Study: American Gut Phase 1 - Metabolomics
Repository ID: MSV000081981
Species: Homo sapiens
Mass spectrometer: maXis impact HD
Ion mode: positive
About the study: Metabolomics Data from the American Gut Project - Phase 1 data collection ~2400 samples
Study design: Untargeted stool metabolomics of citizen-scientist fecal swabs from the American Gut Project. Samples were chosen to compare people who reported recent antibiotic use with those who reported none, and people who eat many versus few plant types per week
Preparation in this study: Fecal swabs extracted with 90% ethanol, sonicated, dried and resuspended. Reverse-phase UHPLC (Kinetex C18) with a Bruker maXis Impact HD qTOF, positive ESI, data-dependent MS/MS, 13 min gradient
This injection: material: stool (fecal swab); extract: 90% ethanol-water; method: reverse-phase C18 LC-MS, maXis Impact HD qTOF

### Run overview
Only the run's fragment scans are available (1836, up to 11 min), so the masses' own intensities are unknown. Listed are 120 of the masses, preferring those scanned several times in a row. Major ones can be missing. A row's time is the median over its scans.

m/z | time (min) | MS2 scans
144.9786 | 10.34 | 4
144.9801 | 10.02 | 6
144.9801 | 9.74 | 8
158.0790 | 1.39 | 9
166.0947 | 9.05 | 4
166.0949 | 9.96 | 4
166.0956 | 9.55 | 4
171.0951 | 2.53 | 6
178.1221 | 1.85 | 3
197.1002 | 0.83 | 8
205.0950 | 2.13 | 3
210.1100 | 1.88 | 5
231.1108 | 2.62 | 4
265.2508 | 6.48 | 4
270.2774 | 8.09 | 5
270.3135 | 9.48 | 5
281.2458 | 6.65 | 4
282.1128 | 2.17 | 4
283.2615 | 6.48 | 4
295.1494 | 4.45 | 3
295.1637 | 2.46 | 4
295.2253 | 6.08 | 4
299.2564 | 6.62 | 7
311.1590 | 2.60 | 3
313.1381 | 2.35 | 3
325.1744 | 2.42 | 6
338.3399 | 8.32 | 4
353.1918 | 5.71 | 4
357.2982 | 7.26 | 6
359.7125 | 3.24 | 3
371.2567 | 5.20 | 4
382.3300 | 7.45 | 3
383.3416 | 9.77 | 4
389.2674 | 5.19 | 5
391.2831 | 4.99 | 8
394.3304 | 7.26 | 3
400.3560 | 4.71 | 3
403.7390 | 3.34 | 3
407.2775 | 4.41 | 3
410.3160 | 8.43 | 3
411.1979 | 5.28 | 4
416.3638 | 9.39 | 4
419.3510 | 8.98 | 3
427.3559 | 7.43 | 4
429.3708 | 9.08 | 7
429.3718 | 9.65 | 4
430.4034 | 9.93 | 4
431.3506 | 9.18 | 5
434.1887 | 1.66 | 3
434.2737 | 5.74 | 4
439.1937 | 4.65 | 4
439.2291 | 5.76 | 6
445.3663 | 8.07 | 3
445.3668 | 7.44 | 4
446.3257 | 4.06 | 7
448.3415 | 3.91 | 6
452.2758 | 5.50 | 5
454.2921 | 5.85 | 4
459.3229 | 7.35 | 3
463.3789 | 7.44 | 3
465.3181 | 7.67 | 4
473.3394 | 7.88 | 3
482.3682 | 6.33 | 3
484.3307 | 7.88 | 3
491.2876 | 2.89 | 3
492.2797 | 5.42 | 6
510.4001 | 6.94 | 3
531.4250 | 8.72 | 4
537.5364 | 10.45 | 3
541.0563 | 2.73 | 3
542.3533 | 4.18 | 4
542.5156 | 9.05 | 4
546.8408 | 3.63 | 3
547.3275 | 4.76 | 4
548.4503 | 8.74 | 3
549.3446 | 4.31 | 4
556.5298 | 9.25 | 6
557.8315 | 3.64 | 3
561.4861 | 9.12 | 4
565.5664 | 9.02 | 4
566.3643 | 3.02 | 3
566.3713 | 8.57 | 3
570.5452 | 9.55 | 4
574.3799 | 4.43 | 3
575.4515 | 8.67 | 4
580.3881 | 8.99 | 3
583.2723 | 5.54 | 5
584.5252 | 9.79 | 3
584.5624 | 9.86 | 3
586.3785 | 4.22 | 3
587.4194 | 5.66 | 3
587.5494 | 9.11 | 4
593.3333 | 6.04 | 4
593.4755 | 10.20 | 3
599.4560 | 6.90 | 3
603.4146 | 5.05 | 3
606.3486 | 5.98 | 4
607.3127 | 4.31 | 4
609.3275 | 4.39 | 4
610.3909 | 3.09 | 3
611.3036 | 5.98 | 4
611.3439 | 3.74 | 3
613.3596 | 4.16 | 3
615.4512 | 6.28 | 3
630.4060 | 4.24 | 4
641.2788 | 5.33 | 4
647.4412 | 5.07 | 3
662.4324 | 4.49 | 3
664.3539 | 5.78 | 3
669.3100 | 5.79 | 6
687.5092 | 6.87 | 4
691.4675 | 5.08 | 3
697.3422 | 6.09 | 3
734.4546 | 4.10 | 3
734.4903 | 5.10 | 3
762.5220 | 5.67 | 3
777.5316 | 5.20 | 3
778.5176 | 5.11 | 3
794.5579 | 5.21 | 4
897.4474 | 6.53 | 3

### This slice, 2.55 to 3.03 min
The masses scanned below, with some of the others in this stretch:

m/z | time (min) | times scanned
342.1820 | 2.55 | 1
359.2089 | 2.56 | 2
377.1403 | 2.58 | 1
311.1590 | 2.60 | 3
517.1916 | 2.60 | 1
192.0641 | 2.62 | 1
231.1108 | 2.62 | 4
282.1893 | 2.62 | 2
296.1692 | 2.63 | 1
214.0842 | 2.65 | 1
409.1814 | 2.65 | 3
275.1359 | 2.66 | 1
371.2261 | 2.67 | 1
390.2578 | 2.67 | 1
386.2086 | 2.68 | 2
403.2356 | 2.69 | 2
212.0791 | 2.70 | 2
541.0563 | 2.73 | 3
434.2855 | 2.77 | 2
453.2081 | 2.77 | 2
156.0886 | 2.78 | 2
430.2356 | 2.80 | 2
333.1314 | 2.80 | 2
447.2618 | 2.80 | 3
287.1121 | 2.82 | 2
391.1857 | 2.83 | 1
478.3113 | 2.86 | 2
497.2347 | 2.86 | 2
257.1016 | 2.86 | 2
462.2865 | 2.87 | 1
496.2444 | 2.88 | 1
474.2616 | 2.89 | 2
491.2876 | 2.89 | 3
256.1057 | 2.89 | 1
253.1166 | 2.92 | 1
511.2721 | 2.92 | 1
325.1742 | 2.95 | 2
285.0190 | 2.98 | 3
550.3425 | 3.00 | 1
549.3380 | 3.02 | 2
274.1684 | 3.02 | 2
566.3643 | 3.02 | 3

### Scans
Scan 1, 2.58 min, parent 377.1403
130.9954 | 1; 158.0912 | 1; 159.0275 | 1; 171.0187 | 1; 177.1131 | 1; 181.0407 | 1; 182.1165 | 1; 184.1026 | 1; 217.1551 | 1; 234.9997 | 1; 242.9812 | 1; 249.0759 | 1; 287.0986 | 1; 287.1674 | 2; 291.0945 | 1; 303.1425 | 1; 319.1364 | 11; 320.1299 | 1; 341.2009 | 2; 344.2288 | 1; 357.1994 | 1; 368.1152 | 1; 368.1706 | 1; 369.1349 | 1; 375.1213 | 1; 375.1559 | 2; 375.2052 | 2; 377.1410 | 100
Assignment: Tentative composition C14H26NaO10+. This scan alone may not settle the call.

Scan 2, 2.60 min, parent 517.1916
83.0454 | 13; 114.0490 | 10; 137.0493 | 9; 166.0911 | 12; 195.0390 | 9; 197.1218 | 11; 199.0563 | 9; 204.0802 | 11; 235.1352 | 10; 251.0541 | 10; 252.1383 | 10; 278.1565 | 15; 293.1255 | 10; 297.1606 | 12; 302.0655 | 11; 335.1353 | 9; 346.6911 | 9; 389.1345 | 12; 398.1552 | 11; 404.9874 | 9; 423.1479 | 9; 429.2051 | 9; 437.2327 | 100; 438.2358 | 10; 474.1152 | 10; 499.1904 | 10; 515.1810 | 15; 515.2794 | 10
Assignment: Neutral losses: SO3 to 437.2327.

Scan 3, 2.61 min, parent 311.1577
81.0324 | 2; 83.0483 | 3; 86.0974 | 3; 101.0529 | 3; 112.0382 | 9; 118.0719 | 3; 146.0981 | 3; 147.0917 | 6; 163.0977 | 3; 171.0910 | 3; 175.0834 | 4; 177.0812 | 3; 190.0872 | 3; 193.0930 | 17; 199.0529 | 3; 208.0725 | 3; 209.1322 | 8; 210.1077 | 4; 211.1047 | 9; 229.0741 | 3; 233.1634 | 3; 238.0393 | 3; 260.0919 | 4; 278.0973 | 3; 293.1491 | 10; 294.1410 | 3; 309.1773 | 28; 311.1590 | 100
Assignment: Tentative composition C15H23N2O5+. Another ion of the same compound would help confirm this.
Peaks:
- m/z 81.0324 C5H5O+
- m/z 83.0483 C5H7O+
- m/z 112.0382 C5H6NO2+ (C10H17NO3 lost)
- m/z 147.0917 C9H11N2+ (C6H12O5 lost)
- m/z 171.0910 C11H11N2+
- m/z 175.0834 C10H11N2O+ (C5H12O4 lost)
- m/z 208.0725 C14H10NO+
- m/z 211.1047 C10H15N2O3+ (C5H8O2 lost)
- m/z 233.1634 C14H21N2O+ (CH2O4 lost)
- m/z 293.1491 C15H21N2O4+ (H2O lost)
- m/z 311.1590 C15H23N2O5+ (precursor)

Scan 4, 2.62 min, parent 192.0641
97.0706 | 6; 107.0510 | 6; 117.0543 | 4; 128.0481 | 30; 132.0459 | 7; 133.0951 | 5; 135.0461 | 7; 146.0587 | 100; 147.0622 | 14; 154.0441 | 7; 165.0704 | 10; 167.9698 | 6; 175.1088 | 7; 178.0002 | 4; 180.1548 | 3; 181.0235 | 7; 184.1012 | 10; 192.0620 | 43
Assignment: [M+H]+ of C10H9NO3, probably (2-oxo-2,3-dihydro-1H-indol-3-yl)acetic acid, O=C(O)CC1C(O)=Nc2ccccc21. This scan alone may not settle the call.
Peaks:
- m/z 128.0481 C9H6N+ (CH2O2 + H2O lost)
- m/z 146.0587 C9H8NO+ (CH2O2 lost)
- m/z 192.0620 C10H10NO3+ (precursor)
Candidates for C10H9NO3 [M+H]+, with the chance of each:
- (2-oxo-2,3-dihydro-1H-indol-3-yl)acetic acid, O=C(O)CC1C(O)=Nc2ccccc21, p=0.82
- none of these, p=0.18

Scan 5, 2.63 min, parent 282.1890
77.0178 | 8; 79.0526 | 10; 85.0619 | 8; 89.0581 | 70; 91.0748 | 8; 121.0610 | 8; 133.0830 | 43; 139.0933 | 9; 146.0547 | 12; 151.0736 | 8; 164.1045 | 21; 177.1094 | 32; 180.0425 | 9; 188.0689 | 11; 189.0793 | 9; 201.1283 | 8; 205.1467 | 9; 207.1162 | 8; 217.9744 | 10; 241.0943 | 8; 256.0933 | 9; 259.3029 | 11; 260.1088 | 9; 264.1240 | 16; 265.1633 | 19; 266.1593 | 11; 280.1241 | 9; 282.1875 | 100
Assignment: Tentative composition C12H28NO6+. This scan alone may not settle the call.
Peaks:
- m/z 79.0526 C6H7+
- m/z 89.0581 C4H9O2+ (C8H19NO4 lost)
- m/z 91.0748 C4H11O2+ (C8H17NO4 lost)
- m/z 133.0830 C6H13O3+ (C6H15NO3 lost)
- m/z 151.0736 C9H11O2+
- m/z 164.1045 C10H14NO+
- m/z 177.1094 C8H17O4+ (C4H11NO2 lost)
- m/z 265.1633 C12H25O6+ (NH3 lost)
- m/z 266.1593 C11H24NO6+ (CH4 lost)
- m/z 282.1875 C12H28NO6+ (precursor)

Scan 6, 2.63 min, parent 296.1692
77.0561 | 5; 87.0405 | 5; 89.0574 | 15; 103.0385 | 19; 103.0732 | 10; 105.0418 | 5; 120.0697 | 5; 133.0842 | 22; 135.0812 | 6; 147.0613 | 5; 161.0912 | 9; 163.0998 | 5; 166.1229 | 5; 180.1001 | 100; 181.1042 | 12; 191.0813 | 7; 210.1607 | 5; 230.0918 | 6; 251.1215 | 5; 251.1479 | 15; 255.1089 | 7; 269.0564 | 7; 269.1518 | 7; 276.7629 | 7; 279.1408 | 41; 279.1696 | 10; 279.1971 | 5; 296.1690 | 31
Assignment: Tentative composition C12H26NO7+. This scan alone may not settle the call.
Peaks:
- m/z 89.0574 C4H9O2+
- m/z 103.0385 C4H7O3+ (C8H19NO4 lost)
- m/z 103.0732 C5H11O2+ (C7H15NO5 lost)
- m/z 133.0842 C6H13O3+ (C6H13NO4 lost)
- m/z 180.1001 C10H14NO2+
- m/z 251.1479 C11H23O6+ (CH3NO lost)
- m/z 279.1408 C12H23O7+ (NH3 lost)
- m/z 296.1690 C12H26NO7+ (precursor)

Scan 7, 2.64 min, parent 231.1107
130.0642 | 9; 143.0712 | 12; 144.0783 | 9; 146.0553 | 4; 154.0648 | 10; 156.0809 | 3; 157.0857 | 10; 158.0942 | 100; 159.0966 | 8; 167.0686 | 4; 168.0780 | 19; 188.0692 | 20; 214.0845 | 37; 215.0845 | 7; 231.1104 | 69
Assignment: [M+H]+ of Tetrahydroharman-3-carboxylic acid (C13H14N2O2); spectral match. CC1NC(C(=O)O)Cc2c1[nH]c1ccccc21.
Peaks:
- m/z 130.0642 C9H8N+ indolylmethyl (quinolinium)
- m/z 144.0783 C10H10N+ (C3H5NO2 lost)
- m/z 154.0648 C11H8N+ (C2H7NO2 lost)
- m/z 158.0942 C11H12N+ (C2H3NO2 lost)
- m/z 168.0780 C12H10N+ (CH5NO2 lost)
- m/z 188.0692 C11H10NO2+ (C2H5N lost)
- m/z 214.0845 C13H12NO2+ (NH3 lost)
- m/z 231.1104 C13H15N2O2+ (precursor)

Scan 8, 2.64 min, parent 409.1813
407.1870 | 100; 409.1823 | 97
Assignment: Composition C16H34KO9+; not identified further. Another ion of the same compound would help confirm this.

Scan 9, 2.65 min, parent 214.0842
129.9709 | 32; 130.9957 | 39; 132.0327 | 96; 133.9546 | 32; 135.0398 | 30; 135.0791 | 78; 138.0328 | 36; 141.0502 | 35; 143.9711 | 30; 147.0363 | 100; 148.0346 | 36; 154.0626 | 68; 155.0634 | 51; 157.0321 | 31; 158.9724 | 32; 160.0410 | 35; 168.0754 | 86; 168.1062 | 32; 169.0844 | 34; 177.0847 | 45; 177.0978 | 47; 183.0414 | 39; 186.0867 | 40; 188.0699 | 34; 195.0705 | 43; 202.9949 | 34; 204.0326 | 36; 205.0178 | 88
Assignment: Elutes with scan 7, and the two masses fit one molecule, C13H14N2O2, as [M+H]+ there and [M+H-NH3]+ here. So this ion is probably C13H12NO2+.

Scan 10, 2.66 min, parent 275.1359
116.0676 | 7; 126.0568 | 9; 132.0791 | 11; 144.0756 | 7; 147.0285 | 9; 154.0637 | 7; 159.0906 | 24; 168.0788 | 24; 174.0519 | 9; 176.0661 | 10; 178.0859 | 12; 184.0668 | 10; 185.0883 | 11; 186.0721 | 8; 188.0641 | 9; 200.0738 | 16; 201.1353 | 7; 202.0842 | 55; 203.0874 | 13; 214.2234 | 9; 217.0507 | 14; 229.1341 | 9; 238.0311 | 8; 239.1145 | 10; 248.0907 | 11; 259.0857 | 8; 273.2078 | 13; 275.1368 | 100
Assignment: Tentative composition C15H19N2O3+. This scan alone may not settle the call.

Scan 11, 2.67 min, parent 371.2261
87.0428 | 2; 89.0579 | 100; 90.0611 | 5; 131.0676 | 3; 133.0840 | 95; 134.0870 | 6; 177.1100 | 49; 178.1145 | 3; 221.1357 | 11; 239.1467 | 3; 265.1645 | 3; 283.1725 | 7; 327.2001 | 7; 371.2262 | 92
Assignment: Composition C16H35O9+; not identified further.
Peaks:
- m/z 89.0579 C4H9O2+
- m/z 133.0840 C6H13O3+
- m/z 177.1100 C8H17O4+ (C8H18O5 lost)
- m/z 221.1357 C10H21O5+ (C6H14O4 lost)
- m/z 283.1725 C12H27O7+ (C4H8O2 lost)
- m/z 327.2001 C14H31O8+ (C2H4O lost)
- m/z 371.2262 C16H35O9+ (precursor)

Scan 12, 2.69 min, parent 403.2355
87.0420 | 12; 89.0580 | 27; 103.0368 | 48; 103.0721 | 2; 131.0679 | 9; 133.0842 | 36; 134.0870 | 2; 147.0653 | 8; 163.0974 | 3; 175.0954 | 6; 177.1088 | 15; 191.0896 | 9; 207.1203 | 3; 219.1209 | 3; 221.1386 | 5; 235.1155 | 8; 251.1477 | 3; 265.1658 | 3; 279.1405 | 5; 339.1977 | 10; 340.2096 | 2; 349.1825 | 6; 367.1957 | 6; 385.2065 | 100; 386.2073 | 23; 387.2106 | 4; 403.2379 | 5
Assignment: Likely magnesium adduct ion: MgC14H36N4O6Na+.

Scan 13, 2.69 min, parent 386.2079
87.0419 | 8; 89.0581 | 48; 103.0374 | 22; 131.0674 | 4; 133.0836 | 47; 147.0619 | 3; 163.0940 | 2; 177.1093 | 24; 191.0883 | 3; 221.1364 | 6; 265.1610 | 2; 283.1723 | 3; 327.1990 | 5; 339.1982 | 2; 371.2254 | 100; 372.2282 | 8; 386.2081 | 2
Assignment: Likely magnesium adduct ion: MgC13H34N2O9+.

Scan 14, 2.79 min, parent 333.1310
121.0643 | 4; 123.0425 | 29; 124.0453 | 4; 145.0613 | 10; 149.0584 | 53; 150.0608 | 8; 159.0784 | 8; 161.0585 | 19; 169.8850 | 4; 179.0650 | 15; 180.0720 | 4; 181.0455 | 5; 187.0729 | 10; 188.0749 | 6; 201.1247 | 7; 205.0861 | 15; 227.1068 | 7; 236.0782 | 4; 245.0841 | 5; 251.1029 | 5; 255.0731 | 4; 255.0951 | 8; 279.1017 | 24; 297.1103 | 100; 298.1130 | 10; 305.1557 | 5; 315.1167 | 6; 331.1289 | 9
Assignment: Composition C18H21O6+; not identified further.
Peaks:
- m/z 123.0425 C7H7O2+
- m/z 149.0584 C9H9O2+ (C9H12O4 lost)
- m/z 159.0784 C11H11O+ (C7H10O5 lost)
- m/z 161.0585 C10H9O2+ (C8H12O4 lost)
- m/z 187.0729 C12H11O2+ (C6H10O4 lost)
- m/z 201.1247 C14H17O+ (C4H4O5 lost)
- m/z 251.1029 C17H15O2+
- m/z 297.1103 C18H17O4+ (2 H2O lost)
- m/z 315.1167 C18H19O5+ (H2O lost)

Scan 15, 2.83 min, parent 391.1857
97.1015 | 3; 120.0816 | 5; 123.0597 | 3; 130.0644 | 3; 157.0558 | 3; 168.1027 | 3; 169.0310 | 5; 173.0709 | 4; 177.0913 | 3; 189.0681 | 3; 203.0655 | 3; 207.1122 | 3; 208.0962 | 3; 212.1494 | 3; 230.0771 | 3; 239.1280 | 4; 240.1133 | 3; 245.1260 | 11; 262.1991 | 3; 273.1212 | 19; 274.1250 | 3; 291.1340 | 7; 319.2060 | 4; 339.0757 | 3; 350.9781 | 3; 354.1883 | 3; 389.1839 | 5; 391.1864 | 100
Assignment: Neutral losses: C6H10O4 to 245.1260. By mass alone: 130.0644 C9H8N+, 97.1015 C7H13+.

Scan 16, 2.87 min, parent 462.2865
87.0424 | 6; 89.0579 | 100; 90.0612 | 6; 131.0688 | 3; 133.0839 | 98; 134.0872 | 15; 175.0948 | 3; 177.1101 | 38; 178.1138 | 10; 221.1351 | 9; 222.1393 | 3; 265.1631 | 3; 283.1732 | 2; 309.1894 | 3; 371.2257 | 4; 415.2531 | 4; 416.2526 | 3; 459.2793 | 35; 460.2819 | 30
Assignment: C19H44NO11+; most likely C19H40O11 as [M+NH4]+. No structure assigned. This scan alone may not settle the call.
Peaks:
- m/z 87.0424 C4H7O2+
- m/z 89.0579 C4H9O2+
- m/z 133.0839 C6H13O3+
- m/z 177.1101 C8H17O4+
- m/z 221.1351 C10H21O5+
- m/z 415.2531 C18H39O10+ (CH5NO lost)
Candidates for C19H40O11 [M+NH4]+, with the chance of each:
- OCCOCCOCCOCCOCCOCCOCCOCCOCCOCO, p=0.23
- COC(O)COCCOCCOCCOCCOCCOCCOCCOCCO, p=0.03
- none of these, p=0.74

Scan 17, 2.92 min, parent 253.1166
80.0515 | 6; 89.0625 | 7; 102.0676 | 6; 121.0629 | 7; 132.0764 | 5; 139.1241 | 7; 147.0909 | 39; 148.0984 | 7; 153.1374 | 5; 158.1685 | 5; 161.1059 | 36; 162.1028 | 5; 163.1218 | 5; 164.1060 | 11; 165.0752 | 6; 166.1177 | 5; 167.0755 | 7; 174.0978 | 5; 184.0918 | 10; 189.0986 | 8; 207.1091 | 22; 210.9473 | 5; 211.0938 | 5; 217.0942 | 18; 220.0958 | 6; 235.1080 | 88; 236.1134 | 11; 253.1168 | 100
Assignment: Tentative composition C12H17N2O4+.
Peaks:
- m/z 121.0629 C8H9O+ (C4H8N2O3 lost)
- m/z 147.0909 C9H11N2+ (C3H6O4 lost)
- m/z 153.1374 C9H17N2+ (C3O4 lost)
- m/z 161.1059 C10H13N2+ (C2H4O4 lost)
- m/z 163.1218 C10H15N2+ (C2H2O4 lost)
- m/z 164.1060 C10H14NO+ (C2H3NO3 lost)
- m/z 189.0986 C11H13N2O+ (CH2O2 + H2O lost)
- m/z 207.1091 C11H15N2O2+ (CH2O2 lost)
- m/z 211.0938 C11H15O4+ (CH2N2 lost)
- m/z 217.0942 C12H13N2O2+ (2 H2O lost)
- m/z 253.1168 C12H17N2O4+ (precursor)
Candidates for C12H16N2O4 [M+H]+, with the chance of each:
- 3-ethyl-2,5-pyrazinedipropanoic acid, CCc1nc(CCC(=O)O)cnc1CCC(=O)O, p=0.32
- none of these, p=0.68

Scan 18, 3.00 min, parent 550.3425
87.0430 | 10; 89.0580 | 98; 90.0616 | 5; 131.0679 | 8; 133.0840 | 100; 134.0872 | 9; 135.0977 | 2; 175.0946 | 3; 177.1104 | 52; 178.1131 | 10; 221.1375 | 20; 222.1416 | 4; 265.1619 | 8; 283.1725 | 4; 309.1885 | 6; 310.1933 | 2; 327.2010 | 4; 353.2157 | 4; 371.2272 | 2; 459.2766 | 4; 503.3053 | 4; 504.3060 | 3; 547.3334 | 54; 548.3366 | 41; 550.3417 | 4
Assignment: C23H52NO13+; most likely C23H48O13 as [M+NH4]+. No structure assigned. Class: Organooxygen compounds.
Peaks:
- m/z 87.0430 C4H7O2+
- m/z 89.0580 C4H9O2+
- m/z 131.0679 C6H11O3+
- m/z 133.0840 C6H13O3+
- m/z 177.1104 C8H17O4+
- m/z 221.1375 C10H21O5+
- m/z 265.1619 C12H25O6+
- m/z 327.2010 C14H31O8+
- m/z 459.2766 C20H43O11+ (C3H9NO2 lost)
- m/z 503.3053 C22H47O12+ (CH5NO lost)
Candidates for C23H48O13 [M+NH4]+, with the chance of each:
- OCCOCCOCCOCCOCCOCCOCCOCCOCCOCCOCCOCO (in silico), p=0.06
- OCCOCCOCCOCCOCCOCCOCCOCCOCCOCCOCC(O)CO (in silico), p=0.05
- none of these, p=0.89

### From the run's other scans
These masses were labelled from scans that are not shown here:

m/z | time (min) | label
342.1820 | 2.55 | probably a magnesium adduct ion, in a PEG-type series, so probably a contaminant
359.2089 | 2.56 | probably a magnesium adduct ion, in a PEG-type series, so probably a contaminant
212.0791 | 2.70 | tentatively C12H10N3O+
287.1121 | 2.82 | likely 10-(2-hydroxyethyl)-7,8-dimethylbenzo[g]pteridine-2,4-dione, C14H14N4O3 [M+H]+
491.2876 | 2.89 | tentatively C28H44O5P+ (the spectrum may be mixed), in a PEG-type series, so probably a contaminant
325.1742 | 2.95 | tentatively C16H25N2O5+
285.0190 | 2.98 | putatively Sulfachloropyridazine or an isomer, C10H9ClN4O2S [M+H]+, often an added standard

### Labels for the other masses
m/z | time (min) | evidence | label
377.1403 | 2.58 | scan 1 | tentatively C14H26NaO10+
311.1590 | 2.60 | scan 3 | tentatively C15H23N2O5+
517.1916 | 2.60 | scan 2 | unlabelled
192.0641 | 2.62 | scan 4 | likely (2-oxo-2,3-dihydro-1H-indol-3-yl)acetic acid, C10H9NO3 [M+H]+
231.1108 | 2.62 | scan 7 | putatively Tetrahydroharman-3-carboxylic acid, C13H14N2O2 [M+H]+
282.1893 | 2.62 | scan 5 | tentatively C12H28NO6+
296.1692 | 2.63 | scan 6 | tentatively C12H26NO7+
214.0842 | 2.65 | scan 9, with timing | probably [M+H-NH3]+ of the molecule that gives 231.1108 (putatively Tetrahydroharman-3-carboxylic acid)
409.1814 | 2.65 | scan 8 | probably C16H34KO9+, in a PEG-type series, so probably a contaminant
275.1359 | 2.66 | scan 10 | tentatively C15H19N2O3+
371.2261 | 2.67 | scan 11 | C16H35O9+
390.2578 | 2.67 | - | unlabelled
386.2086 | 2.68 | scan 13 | probably a magnesium adduct ion, in a PEG-type series, so probably a contaminant
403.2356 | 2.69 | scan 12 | probably a magnesium adduct ion, in a PEG-type series, so probably a contaminant
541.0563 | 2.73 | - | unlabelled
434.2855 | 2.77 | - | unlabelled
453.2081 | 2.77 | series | likely a PEG-type polymer or detergent, in a series with steps of C2H4O
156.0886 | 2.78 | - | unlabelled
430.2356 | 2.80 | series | likely a PEG-type polymer or detergent, in a series with steps of C2H4O
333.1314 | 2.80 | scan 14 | C18H21O6+
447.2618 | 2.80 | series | likely a PEG-type polymer or detergent, in a series with steps of C2H4O
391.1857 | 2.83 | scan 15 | unlabelled
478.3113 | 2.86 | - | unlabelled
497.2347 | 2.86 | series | likely a PEG-type polymer or detergent, in a series with steps of C2H4O
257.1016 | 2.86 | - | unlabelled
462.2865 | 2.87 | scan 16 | probably C19H40O11 [M+NH4]+
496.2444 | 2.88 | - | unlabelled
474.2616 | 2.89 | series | likely a PEG-type polymer or detergent, in a series with steps of C2H4O
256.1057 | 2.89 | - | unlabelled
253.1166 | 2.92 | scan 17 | tentatively C12H17N2O4+
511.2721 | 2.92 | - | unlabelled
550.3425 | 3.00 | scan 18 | probably C23H48O13 [M+NH4]+
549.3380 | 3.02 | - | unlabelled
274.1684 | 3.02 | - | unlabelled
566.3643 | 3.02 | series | likely a PEG-type polymer or detergent, in a series with steps of C2H4O

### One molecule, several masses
- At 2.62 min, 2 masses probably come from one molecule, putatively Tetrahydroharman-3-carboxylic acid (C13H14N2O2): 231.1108 [M+H]+ and 214.0842 [M+H-NH3]+.